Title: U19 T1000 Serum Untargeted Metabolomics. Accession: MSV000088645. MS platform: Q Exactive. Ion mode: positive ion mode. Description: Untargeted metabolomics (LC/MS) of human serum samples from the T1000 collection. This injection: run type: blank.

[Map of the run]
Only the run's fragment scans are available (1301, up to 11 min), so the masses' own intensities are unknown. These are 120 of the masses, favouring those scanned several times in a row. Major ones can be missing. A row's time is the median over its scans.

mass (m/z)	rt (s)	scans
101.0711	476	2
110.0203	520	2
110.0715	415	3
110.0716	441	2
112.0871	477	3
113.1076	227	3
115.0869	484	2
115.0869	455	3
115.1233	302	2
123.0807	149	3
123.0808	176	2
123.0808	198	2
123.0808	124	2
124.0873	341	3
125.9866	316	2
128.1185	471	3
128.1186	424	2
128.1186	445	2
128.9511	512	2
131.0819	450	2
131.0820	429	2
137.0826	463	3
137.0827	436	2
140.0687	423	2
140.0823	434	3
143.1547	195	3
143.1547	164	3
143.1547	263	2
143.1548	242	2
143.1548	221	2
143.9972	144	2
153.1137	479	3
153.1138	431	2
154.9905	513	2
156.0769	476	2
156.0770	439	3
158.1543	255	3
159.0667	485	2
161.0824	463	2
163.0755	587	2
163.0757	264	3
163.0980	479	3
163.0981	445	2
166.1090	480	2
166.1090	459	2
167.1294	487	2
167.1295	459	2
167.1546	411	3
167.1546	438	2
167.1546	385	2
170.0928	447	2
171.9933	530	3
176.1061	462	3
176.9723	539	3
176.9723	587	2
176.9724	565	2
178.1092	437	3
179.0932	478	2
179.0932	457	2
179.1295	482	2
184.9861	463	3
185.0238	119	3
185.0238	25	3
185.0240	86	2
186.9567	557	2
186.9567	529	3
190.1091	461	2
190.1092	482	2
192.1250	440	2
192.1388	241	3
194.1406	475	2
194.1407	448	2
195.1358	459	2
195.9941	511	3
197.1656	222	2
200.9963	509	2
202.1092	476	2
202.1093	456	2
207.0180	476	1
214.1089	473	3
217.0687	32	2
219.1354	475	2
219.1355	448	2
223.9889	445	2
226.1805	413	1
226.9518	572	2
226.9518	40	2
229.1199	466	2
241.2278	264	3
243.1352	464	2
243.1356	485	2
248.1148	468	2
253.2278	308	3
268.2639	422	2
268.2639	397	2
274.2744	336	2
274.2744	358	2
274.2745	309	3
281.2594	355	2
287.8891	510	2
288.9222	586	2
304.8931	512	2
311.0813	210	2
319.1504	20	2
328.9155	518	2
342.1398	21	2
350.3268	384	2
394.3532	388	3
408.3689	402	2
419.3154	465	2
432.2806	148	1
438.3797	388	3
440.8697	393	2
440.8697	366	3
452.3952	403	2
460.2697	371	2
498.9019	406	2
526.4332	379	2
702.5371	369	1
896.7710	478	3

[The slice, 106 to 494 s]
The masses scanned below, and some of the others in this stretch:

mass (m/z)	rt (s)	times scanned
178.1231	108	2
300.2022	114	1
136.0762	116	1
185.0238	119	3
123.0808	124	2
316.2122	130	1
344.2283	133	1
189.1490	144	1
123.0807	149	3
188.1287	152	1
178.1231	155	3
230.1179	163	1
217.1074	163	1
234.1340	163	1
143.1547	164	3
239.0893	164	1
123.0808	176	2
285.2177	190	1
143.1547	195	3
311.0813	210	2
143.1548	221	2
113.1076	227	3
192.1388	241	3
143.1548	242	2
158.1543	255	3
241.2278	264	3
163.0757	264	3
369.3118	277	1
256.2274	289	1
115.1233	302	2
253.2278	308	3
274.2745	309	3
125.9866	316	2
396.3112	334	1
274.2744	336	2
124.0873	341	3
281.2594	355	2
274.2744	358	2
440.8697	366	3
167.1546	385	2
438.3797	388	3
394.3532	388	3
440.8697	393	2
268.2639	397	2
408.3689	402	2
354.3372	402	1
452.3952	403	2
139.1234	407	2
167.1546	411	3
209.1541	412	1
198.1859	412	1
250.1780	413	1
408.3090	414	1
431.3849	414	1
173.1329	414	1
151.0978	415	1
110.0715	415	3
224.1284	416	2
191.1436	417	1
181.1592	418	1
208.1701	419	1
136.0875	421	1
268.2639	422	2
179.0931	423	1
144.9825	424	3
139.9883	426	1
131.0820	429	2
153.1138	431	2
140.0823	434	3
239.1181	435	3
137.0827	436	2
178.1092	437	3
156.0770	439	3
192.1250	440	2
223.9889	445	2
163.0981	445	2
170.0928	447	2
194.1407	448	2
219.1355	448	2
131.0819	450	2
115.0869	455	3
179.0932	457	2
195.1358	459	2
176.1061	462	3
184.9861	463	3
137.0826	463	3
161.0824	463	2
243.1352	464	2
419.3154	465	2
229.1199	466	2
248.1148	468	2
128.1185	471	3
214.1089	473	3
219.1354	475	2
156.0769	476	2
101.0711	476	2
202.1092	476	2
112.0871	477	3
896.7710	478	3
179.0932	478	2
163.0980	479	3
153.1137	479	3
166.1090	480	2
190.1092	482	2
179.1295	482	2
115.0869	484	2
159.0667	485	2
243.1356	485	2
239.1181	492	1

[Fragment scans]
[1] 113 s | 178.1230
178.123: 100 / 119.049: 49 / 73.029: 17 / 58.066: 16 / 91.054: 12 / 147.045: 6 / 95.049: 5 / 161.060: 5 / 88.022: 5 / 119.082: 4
Composition C11H16NO+; not identified further. Estimated probability 1.00.
Chance of each structure for C11H16NO [M]+: trimethyl(phenacyl)azanium, C[N+](C)(C)CC(=O)c1ccccc1, p=0.26; (2-formylphenyl)methyl-trimethylazanium, C[N+](C)(C)Cc1ccccc1C=O, p=0.20; (3-formylphenyl)methyl-trimethylazanium, C[N+](C)(C)Cc1cccc(C=O)c1, p=0.13; [(E)-2-(4-hydroxyphenyl)ethenyl]-trimethylazanium, C[N+](C)(C)C=Cc1ccc(O)cc1, p=0.12; (4-formylphenyl)methyl-trimethylazanium, C[N+](C)(C)Cc1ccc(C=O)cc1, p=0.05; other, p=0.24
Peak assignments: 58.066: C3H8N+; 91.054: C7H7+ loss of C4H9NO; 95.049: C6H7O+ loss of C5H9N; 119.049: C8H7O+ loss of C3H9N; 178.123: C11H16NO+ (precursor)

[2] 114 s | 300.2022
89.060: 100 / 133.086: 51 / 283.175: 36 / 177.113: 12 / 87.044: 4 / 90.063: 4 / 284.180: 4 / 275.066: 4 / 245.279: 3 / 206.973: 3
C12H26O7, seen as [M+NH4]+; assigned to Hexaethylene glycol, OCCOCCOCCOCCOCCOCCO. Estimated probability 0.93.
Chance of each structure for C12H26O7 [M+NH4]+: Hexaethylene glycol, OCCOCCOCCOCCOCCOCCO, p=0.93; other, p=0.07
Peak assignments: 87.044: C4H7O2+; 89.060: C4H9O2+ from *CCOCCO; 133.086: C6H13O3+ from *CCOCCOCCO; 283.175: C12H27O7+ loss of NH3

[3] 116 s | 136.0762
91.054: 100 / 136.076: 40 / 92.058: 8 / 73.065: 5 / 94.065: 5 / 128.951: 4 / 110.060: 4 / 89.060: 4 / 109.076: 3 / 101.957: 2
Composition C8H10NO+; not identified further. Estimated probability 0.99.
Peak assignments: 91.054: C7H7+ loss of CH3NO; 94.065: C6H8N+ loss of C2H2O; 110.060: C6H8NO+ loss of C2H2; 136.076: C8H10NO+ (precursor)

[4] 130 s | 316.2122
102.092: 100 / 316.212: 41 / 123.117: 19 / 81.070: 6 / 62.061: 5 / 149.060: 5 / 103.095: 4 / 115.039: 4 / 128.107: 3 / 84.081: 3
Likely formula C16H29NO5 ([M+H]+, ion C16H30NO5+). Estimated probability 0.91.
Chance of each structure for C16H29NO5 [M+H]+: COC(=O)CCC(=O)OCCN1C(C)(C)CC(O)CC1(C)C, p=0.11; CC1(C)CC(OC(=O)CCCC(=O)O)CC(C)(C)N1CCO (in silico), p=0.03; COC(=O)CCC(=O)OC1CC(C)(C)N(CCO)C(C)(C)C1 (in silico), p=0.03; other, p=0.83
Peak assignments: 62.061: C2H8NO+; 81.070: C6H9+; 102.092: C5H12NO+; 123.117: C9H15+; 149.060: C9H9O2+; 316.212: C16H30NO5+ (precursor)

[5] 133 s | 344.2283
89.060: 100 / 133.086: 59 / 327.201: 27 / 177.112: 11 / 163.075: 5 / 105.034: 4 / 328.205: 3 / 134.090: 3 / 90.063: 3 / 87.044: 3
C14H30O8, seen as [M+NH4]+; assigned to heptaethylene glycol, OCCOCCOCCOCCOCCOCCOCCO. Estimated probability 0.96.
Chance of each structure for C14H30O8 [M+NH4]+: heptaethylene glycol, OCCOCCOCCOCCOCCOCCOCCO, p=0.96; other, p=0.04
Peak assignments: 89.060: C4H9O2+ from *CCOCCO; 105.034: C7H5O+; 133.086: C6H13O3+ from *CCOCCOCCO; 163.075: C10H11O2+; 177.112: C8H17O4+ from *CCOCCOCCOCCO; 327.201: C14H31O8+ loss of NH3

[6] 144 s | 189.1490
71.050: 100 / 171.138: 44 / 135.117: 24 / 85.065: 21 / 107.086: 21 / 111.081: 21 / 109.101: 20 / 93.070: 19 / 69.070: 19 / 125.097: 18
Likely formula C10H20O3 ([M+H]+, ion C10H21O3+). Estimated probability 0.97.
Chance of each structure for C10H20O3 [M+H]+: 10-Hydroxydecanoic acid, O=C(O)CCCCCCCCCO, p=0.06; 2,6-Dimethyl-7-octene-2,3,6-triol, C=CC(C)(O)CCC(O)C(C)(C)O, p=0.04; other, p=0.90
Peak assignments: 69.070: C5H9+; 71.050: C4H7O+; 85.065: C5H9O+; 93.070: C7H9+; 107.086: C8H11+; 109.101: C8H13+; 111.081: C7H11O+; 125.097: C8H13O+; 135.117: C10H15+ loss of 3 H2O; 171.138: C10H19O2+ loss of H2O

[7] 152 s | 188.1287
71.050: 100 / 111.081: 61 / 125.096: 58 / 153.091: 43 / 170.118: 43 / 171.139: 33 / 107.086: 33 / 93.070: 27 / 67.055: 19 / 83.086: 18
Composition C9H18NO3+; not identified further. Estimated probability 0.96.
Peak assignments: 67.055: C5H7+; 71.050: C4H7O+; 83.086: C6H11+; 93.070: C7H9+; 107.086: C8H11+; 111.081: C7H11O+ loss of C2H7NO2; 125.096: C8H13O+ loss of CH5NO2; 153.091: C9H13O2+ loss of H2O + NH3; 170.118: C9H16NO2+ loss of H2O

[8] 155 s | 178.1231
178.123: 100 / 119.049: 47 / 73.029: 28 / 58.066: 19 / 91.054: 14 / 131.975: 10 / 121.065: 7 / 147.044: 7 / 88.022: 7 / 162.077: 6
Composition C11H16NO+; not identified further. Estimated probability 1.00.
Chance of each structure for C11H16NO [M]+: trimethyl(phenacyl)azanium, C[N+](C)(C)CC(=O)c1ccccc1, p=0.22; (2-formylphenyl)methyl-trimethylazanium, C[N+](C)(C)Cc1ccccc1C=O, p=0.14; (3-formylphenyl)methyl-trimethylazanium, C[N+](C)(C)Cc1cccc(C=O)c1, p=0.10; (4-formylphenyl)methyl-trimethylazanium, C[N+](C)(C)Cc1ccc(C=O)cc1, p=0.03; other, p=0.51
Peak assignments: 58.066: C3H8N+; 91.054: C7H7+ loss of C4H9NO; 119.049: C8H7O+ loss of C3H9N; 121.065: C8H9O+ loss of C3H7N; 178.123: C11H16NO+ (precursor)

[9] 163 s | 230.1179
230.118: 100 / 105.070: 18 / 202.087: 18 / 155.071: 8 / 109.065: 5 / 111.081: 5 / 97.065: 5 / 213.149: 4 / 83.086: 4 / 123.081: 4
Likely formula C14H15NO2 ([M+H]+, ion C14H16NO2+). Estimated probability 0.72.
Peak assignments: 83.086: C6H11+; 97.065: C6H9O+; 105.070: C8H9+; 109.065: C7H9O+; 111.081: C7H11O+; 123.081: C8H11O+; 202.087: C12H12NO2+ loss of C2H4; 230.118: C14H16NO2+ (precursor)

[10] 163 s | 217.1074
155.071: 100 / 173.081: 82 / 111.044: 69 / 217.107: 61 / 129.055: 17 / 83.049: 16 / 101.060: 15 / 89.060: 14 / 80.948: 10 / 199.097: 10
Composition C10H17O5+; not identified further. Estimated probability 0.99.
Peak assignments: 83.049: C5H7O+; 89.060: C4H9O2+; 101.060: C5H9O2+; 111.044: C6H7O2+; 129.055: C6H9O3+ loss of C4H8O2; 155.071: C8H11O3+ loss of C2H6O2; 173.081: C8H13O4+ loss of C2H4O; 199.097: C10H15O4+ loss of H2O; 217.107: C10H17O5+ (precursor)

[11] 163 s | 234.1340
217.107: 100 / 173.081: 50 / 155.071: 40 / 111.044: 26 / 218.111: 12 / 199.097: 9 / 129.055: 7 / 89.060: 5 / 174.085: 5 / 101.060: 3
Composition C10H20NO5+; not identified further. Estimated probability 1.00.
Peak assignments: 89.060: C4H9O2+; 111.044: C6H7O2+; 129.055: C6H9O3+; 155.071: C8H11O3+; 173.081: C8H13O4+ loss of C2H7NO; 199.097: C10H15O4+ loss of H2O + NH3; 217.107: C10H17O5+ loss of NH3

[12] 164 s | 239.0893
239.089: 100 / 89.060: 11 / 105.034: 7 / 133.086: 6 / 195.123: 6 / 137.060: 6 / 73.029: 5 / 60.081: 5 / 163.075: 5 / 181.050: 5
Tentatively Lactone G (AA-DEG), O=C1CCCCC(=O)OCCOCCO1 (C10H16O5, [M+Na]+). This ion alone may not settle the call. Estimated probability 0.58.
Peak assignments: 73.029: C3H5O2+; 89.060: C4H9O2+; 105.034: C7H5O+; 133.086: C6H13O3+; 137.060: C8H9O2+; 163.075: C10H11O2+; 239.089: C10H16NaO5+ (precursor)

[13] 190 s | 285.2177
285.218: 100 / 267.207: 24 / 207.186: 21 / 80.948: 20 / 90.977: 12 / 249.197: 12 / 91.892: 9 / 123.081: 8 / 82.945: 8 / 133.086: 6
Likely formula C15H28N2O3 ([M+H]+, ion C15H29N2O3+).

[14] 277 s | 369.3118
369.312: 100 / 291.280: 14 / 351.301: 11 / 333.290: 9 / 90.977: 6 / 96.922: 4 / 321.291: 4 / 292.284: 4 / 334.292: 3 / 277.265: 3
Losses from the precursor: H2O to 351.301, 2 H2O to 333.290. Candidate ion formulas, none certain: C21H41N2O3+, score 0.87. If right, neutral C21H40N2O3, [M+H]+. Assuming C21H41N2O3+: assigned product ions: 351.301 C21H39N2O2+, 333.290 C21H37N2O+, 321.291 C20H37N2O+, 291.280 C19H35N2+, 277.265 C18H33N2+.

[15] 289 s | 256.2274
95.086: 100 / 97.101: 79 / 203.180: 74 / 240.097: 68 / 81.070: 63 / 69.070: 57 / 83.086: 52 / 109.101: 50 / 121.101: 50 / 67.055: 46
Composition C15H30NO2+; not identified further. Estimated probability 1.00.
Peak assignments: 67.055: C5H7+; 69.070: C5H9+; 81.070: C6H9+; 83.086: C6H11+; 95.086: C7H11+; 97.101: C7H13+; 109.101: C8H13+; 121.101: C9H13+; 203.180: C15H23+ loss of 2 H2O + NH3

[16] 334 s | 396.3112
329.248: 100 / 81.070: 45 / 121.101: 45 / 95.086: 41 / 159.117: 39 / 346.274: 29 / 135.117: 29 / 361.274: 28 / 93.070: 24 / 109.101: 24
Composition C23H42NO4+; not identified further. Estimated probability 0.98.
Peak assignments: 81.070: C6H9+; 93.070: C7H9+; 95.086: C7H11+; 109.101: C8H13+; 121.101: C9H13+; 135.117: C10H15+; 159.117: C12H15+; 329.248: C22H33O2+; 346.274: C22H36NO2+; 361.274: C23H37O3+ loss of H2O + NH3

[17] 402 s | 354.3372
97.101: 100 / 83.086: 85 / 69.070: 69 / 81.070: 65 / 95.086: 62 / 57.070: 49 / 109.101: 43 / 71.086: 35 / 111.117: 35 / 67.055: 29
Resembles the [M+H]+ spectrum of FA 22:1 amide (m/z 338.3417); the precursor differs by +O. Likely C22H43NO2, observed as [M+H]+. The formula is firmer than the structure.
Peak assignments: 57.070: C4H9+; 67.055: C5H7+; 69.070: C5H9+; 71.086: C5H11+; 81.070: C6H9+; 83.086: C6H11+; 95.086: C7H11+; 97.101: C7H13+; 109.101: C8H13+; 111.117: C8H15+

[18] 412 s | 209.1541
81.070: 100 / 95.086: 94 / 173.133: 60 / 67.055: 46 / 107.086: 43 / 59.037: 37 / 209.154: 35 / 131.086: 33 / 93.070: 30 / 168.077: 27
Composition C13H21O2+; not identified further. Estimated probability 1.00.
Peak assignments: 67.055: C5H7+; 81.070: C6H9+; 93.070: C7H9+; 95.086: C7H11+; 107.086: C8H11+; 131.086: C10H11+; 173.133: C13H17+ loss of 2 H2O; 209.154: C13H21O2+ (precursor)

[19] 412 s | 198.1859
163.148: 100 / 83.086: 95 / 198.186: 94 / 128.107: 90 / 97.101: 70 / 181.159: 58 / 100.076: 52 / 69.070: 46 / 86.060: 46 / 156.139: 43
Composition C12H24NO+; not identified further. Possibly formed in the source. Estimated probability 1.00.
Peak assignments: 69.070: C5H9+; 83.086: C6H11+; 86.060: C4H8NO+; 97.101: C7H13+; 100.076: C5H10NO+ loss of C7H14; 128.107: C7H14NO+ loss of C5H10; 156.139: C9H18NO+ loss of C3H6; 163.148: C12H19+ loss of H2O + NH3; 181.159: C12H21O+ loss of NH3; 198.186: C12H24NO+ (precursor)

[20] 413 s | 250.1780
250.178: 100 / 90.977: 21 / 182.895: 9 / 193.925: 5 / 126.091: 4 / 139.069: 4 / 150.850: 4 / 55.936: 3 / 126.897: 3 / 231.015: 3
Composition C13H25NNaO2+; not identified further. This ion alone may not settle the call.

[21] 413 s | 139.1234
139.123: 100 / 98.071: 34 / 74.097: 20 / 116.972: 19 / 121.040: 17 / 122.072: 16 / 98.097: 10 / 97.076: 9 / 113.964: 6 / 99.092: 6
Composition C8H15N2+; not identified further. A better scan would help confirm this.

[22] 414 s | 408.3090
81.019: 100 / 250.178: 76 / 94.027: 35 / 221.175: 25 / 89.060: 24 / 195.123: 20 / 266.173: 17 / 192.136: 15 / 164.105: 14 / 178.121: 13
Fragments with one fitting formula: 89.060 C4H9O2+.

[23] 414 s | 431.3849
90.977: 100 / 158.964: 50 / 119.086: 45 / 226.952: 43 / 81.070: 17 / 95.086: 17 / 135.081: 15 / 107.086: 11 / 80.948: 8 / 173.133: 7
Tentative composition C24H51N2O4+. This ion alone may not settle the call. Some main peaks are unassigned, so the spectrum may be mixed.

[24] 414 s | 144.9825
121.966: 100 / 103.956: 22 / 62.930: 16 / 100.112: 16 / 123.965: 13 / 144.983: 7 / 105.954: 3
Likely inorganic or metal-containing ion. Estimated probability 0.80.

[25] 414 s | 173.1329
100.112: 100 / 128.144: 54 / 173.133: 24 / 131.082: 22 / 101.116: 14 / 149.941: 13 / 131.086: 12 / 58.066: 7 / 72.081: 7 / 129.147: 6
Composition C13H17+; not identified further. This ion alone may not settle the call. Some main peaks are unassigned, so the spectrum may be mixed.

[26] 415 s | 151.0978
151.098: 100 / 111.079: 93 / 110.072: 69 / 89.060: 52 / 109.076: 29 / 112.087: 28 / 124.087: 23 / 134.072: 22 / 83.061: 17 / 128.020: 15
Tentative composition C7H11N4+. Estimated probability 0.56.
Peak assignments: 83.061: C4H7N2+ loss of C3H4N2; 109.076: C6H9N2+ loss of CH2N2; 110.072: C5H8N3+ loss of C2H3N; 112.087: C5H10N3+ loss of C2HN; 124.087: C6H10N3+ loss of HCN; 134.072: C7H8N3+ loss of NH3; 151.098: C7H11N4+ (precursor)

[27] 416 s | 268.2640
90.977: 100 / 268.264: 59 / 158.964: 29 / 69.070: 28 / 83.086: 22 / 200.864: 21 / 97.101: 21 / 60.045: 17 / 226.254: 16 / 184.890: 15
Tentative composition C17H34NO+.

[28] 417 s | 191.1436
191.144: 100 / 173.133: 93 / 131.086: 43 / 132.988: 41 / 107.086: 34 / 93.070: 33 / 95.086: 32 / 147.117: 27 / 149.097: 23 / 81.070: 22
Composition C13H19O+; not identified further. Estimated probability 1.00.
Peak assignments: 81.070: C6H9+; 93.070: C7H9+ loss of C6H10O; 95.086: C7H11+ loss of C6H8O; 107.086: C8H11+ loss of C5H8O; 131.086: C10H11+ loss of C3H8O; 147.117: C11H15+ loss of C2H4O; 149.097: C10H13O+ loss of C3H6; 173.133: C13H17+ loss of H2O; 191.144: C13H19O+ (precursor)

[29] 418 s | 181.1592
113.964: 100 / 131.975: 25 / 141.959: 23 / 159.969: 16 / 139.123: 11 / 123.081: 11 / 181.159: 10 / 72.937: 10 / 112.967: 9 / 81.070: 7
Tentative composition C12H21O+. This ion alone may not settle the call. Some main peaks are unassigned, so the spectrum may be mixed.

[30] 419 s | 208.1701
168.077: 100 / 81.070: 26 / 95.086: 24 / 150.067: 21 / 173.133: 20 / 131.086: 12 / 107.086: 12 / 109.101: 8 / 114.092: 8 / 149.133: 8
Tentative composition C13H22NO+. Some main peaks are unassigned, so the spectrum may be mixed.

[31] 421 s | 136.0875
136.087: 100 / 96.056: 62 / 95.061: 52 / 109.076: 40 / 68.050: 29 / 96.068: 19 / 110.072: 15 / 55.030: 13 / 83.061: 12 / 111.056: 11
Tentative composition C7H10N3+. Estimated probability 0.82.
Peak assignments: 55.030: C2H3N2+ loss of C5H7N; 68.050: C4H6N+ loss of C3H4N2; 83.061: C4H7N2+ loss of C3H3N; 95.061: C5H7N2+ loss of C2H3N; 96.056: C4H6N3+ loss of C3H4; 109.076: C6H9N2+ loss of HCN; 110.072: C5H8N3+ loss of C2H2; 136.087: C7H10N3+ (precursor)

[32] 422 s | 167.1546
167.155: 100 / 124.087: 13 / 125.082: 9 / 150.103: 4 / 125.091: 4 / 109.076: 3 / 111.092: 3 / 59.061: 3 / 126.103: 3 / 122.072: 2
Tentative composition C10H19N2+. Possibly formed in the source.

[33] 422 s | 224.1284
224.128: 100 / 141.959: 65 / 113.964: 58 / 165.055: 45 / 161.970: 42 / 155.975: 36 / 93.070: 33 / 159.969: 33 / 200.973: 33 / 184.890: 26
Composition C12H18NO3+; not identified further. A better scan would help confirm this. Some main peaks are unassigned, so the spectrum may be mixed.

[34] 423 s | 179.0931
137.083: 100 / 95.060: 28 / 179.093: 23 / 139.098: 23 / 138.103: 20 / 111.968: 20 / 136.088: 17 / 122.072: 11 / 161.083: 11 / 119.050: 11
Likely formula C8H10N4O ([M+H]+, ion C8H11N4O+). Estimated probability 0.84.
Peak assignments: 95.060: C5H7N2+ loss of C3H4N2O; 122.072: C6H8N3+ loss of C2H3NO; 136.088: C7H10N3+ loss of HNCO; 137.083: C6H9N4+ loss of C2H2O; 161.083: C8H9N4+ loss of H2O; 179.093: C8H11N4O+ (precursor)

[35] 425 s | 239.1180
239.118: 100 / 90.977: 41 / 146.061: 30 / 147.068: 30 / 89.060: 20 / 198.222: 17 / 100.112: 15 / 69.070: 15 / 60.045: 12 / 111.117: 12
Tentative composition C15H15N2O+. The call may need more than this one scan.

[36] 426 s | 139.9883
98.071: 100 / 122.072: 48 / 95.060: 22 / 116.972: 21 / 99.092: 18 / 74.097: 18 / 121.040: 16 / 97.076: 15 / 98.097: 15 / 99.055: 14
Unassigned.

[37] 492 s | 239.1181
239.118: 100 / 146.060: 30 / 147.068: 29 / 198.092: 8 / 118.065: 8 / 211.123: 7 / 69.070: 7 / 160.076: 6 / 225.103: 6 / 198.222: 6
Tentative composition C15H15N2O+. Estimated probability 0.59.
Peak assignments: 69.070: C5H9+; 118.065: C8H8N+; 146.060: C9H8NO+ loss of C6H7N; 147.068: C9H9NO+•; 160.076: C10H10NO+ loss of C5H5N; 198.092: C13H12NO+ loss of C2H3N; 211.123: C14H15N2+ loss of CO; 225.103: C14H13N2O+ loss of CH2; 239.118: C15H15N2O+ (precursor)

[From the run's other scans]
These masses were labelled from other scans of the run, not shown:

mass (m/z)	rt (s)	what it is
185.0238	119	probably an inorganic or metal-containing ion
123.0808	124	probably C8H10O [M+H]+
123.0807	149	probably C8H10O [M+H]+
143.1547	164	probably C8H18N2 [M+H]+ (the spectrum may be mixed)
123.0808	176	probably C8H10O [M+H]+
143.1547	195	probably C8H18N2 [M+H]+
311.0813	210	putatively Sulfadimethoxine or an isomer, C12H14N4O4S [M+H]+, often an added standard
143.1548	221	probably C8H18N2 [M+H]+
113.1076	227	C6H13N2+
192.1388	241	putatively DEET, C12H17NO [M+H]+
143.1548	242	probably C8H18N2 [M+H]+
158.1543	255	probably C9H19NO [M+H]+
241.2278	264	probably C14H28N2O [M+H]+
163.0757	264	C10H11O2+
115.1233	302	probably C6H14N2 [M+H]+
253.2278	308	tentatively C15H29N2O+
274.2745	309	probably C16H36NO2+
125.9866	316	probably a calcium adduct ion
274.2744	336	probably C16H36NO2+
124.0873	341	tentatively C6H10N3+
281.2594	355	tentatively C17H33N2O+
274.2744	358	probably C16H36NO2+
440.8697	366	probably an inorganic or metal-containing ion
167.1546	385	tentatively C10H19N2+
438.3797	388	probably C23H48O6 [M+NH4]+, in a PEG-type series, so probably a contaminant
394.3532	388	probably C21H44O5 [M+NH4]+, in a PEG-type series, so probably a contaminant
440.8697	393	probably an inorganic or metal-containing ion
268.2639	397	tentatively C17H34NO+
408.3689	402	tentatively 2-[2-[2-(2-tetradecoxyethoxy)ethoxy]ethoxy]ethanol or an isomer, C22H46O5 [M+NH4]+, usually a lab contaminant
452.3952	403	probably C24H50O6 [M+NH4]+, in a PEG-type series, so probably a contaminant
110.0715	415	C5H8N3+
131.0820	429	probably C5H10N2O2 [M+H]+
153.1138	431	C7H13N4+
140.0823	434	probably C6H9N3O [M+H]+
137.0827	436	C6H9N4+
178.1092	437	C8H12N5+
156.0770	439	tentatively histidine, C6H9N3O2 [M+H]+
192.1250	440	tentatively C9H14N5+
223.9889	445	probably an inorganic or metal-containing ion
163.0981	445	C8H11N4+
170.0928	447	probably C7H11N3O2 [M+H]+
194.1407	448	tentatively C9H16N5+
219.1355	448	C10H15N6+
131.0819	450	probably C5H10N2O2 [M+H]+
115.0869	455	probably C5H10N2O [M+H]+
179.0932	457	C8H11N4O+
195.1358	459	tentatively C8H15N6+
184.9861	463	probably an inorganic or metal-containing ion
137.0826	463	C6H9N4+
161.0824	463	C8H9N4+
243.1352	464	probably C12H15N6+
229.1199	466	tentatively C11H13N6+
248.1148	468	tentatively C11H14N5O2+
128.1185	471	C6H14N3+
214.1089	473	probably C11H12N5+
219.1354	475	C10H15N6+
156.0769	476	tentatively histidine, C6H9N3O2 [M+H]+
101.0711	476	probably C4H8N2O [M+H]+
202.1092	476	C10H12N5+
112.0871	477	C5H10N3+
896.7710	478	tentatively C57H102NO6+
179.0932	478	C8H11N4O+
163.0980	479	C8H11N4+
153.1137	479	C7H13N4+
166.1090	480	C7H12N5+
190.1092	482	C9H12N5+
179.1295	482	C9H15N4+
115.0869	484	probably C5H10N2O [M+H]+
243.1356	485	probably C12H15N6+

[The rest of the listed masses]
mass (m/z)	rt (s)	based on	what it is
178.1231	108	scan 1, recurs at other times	C11H16NO+ (perhaps background, or a peak's tail)
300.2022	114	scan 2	Hexaethylene glycol, C12H26O7 [M+NH4]+, usually a lab contaminant
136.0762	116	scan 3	C8H10NO+
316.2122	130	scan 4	probably C16H29NO5 [M+H]+
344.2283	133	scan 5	heptaethylene glycol, C14H30O8 [M+NH4]+, usually a lab contaminant
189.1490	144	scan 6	probably C10H20O3 [M+H]+
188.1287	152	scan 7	C9H18NO3+
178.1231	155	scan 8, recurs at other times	C11H16NO+ (perhaps background, or a peak's tail)
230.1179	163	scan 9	probably C14H15NO2 [M+H]+
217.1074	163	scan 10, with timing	probably [M+H]+ of the molecule that gives 239.0893 (tentatively Lactone G (AA-DEG)), usually a lab contaminant
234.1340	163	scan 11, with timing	probably [M+NH4]+ of the molecule that gives 239.0893 (tentatively Lactone G (AA-DEG)), usually a lab contaminant
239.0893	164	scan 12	tentatively Lactone G (AA-DEG), C10H16O5 [M+Na]+, usually a lab contaminant
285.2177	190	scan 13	probably C15H28N2O3 [M+H]+
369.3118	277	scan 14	no label
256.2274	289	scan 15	C15H30NO2+
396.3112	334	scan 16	C23H42NO4+
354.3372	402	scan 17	probably C22H43NO2 [M+H]+
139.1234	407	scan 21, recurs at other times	probably C8H15N2+ (perhaps background, or a peak's tail)
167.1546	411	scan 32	tentatively C10H19N2+
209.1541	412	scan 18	C13H21O2+
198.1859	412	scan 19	C12H24NO+
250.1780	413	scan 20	probably C13H25NNaO2+
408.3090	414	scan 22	no label
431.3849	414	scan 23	tentatively C24H51N2O4+ (the spectrum may be mixed)
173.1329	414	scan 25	probably C13H17+ (the spectrum may be mixed)
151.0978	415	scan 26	tentatively C7H11N4+
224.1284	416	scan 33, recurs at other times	probably C12H18NO3+ (the spectrum may be mixed) (perhaps background, or a peak's tail)
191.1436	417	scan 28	C13H19O+
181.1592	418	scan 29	tentatively C12H21O+ (the spectrum may be mixed)
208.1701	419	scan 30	tentatively C13H22NO+ (the spectrum may be mixed)
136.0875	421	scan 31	tentatively C7H10N3+
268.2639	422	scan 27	tentatively C17H34NO+
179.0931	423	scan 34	probably C8H10N4O [M+H]+
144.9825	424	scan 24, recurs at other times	probably an inorganic or metal-containing ion (perhaps background, or a peak's tail)
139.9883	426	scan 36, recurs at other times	no label (perhaps background, or a peak's tail)
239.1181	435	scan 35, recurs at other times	tentatively C15H15N2O+ (perhaps background, or a peak's tail)
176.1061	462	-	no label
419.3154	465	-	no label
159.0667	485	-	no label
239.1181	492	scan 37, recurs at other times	tentatively C15H15N2O+ (perhaps background, or a peak's tail)

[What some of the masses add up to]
- At 164 s, 3 masses probably come from one molecule, tentatively Lactone G (AA-DEG) (C10H16O5), usually a lab contaminant: 239.0893 [M+Na]+, 217.1074 [M+H]+ and 234.1340 [M+NH4]+.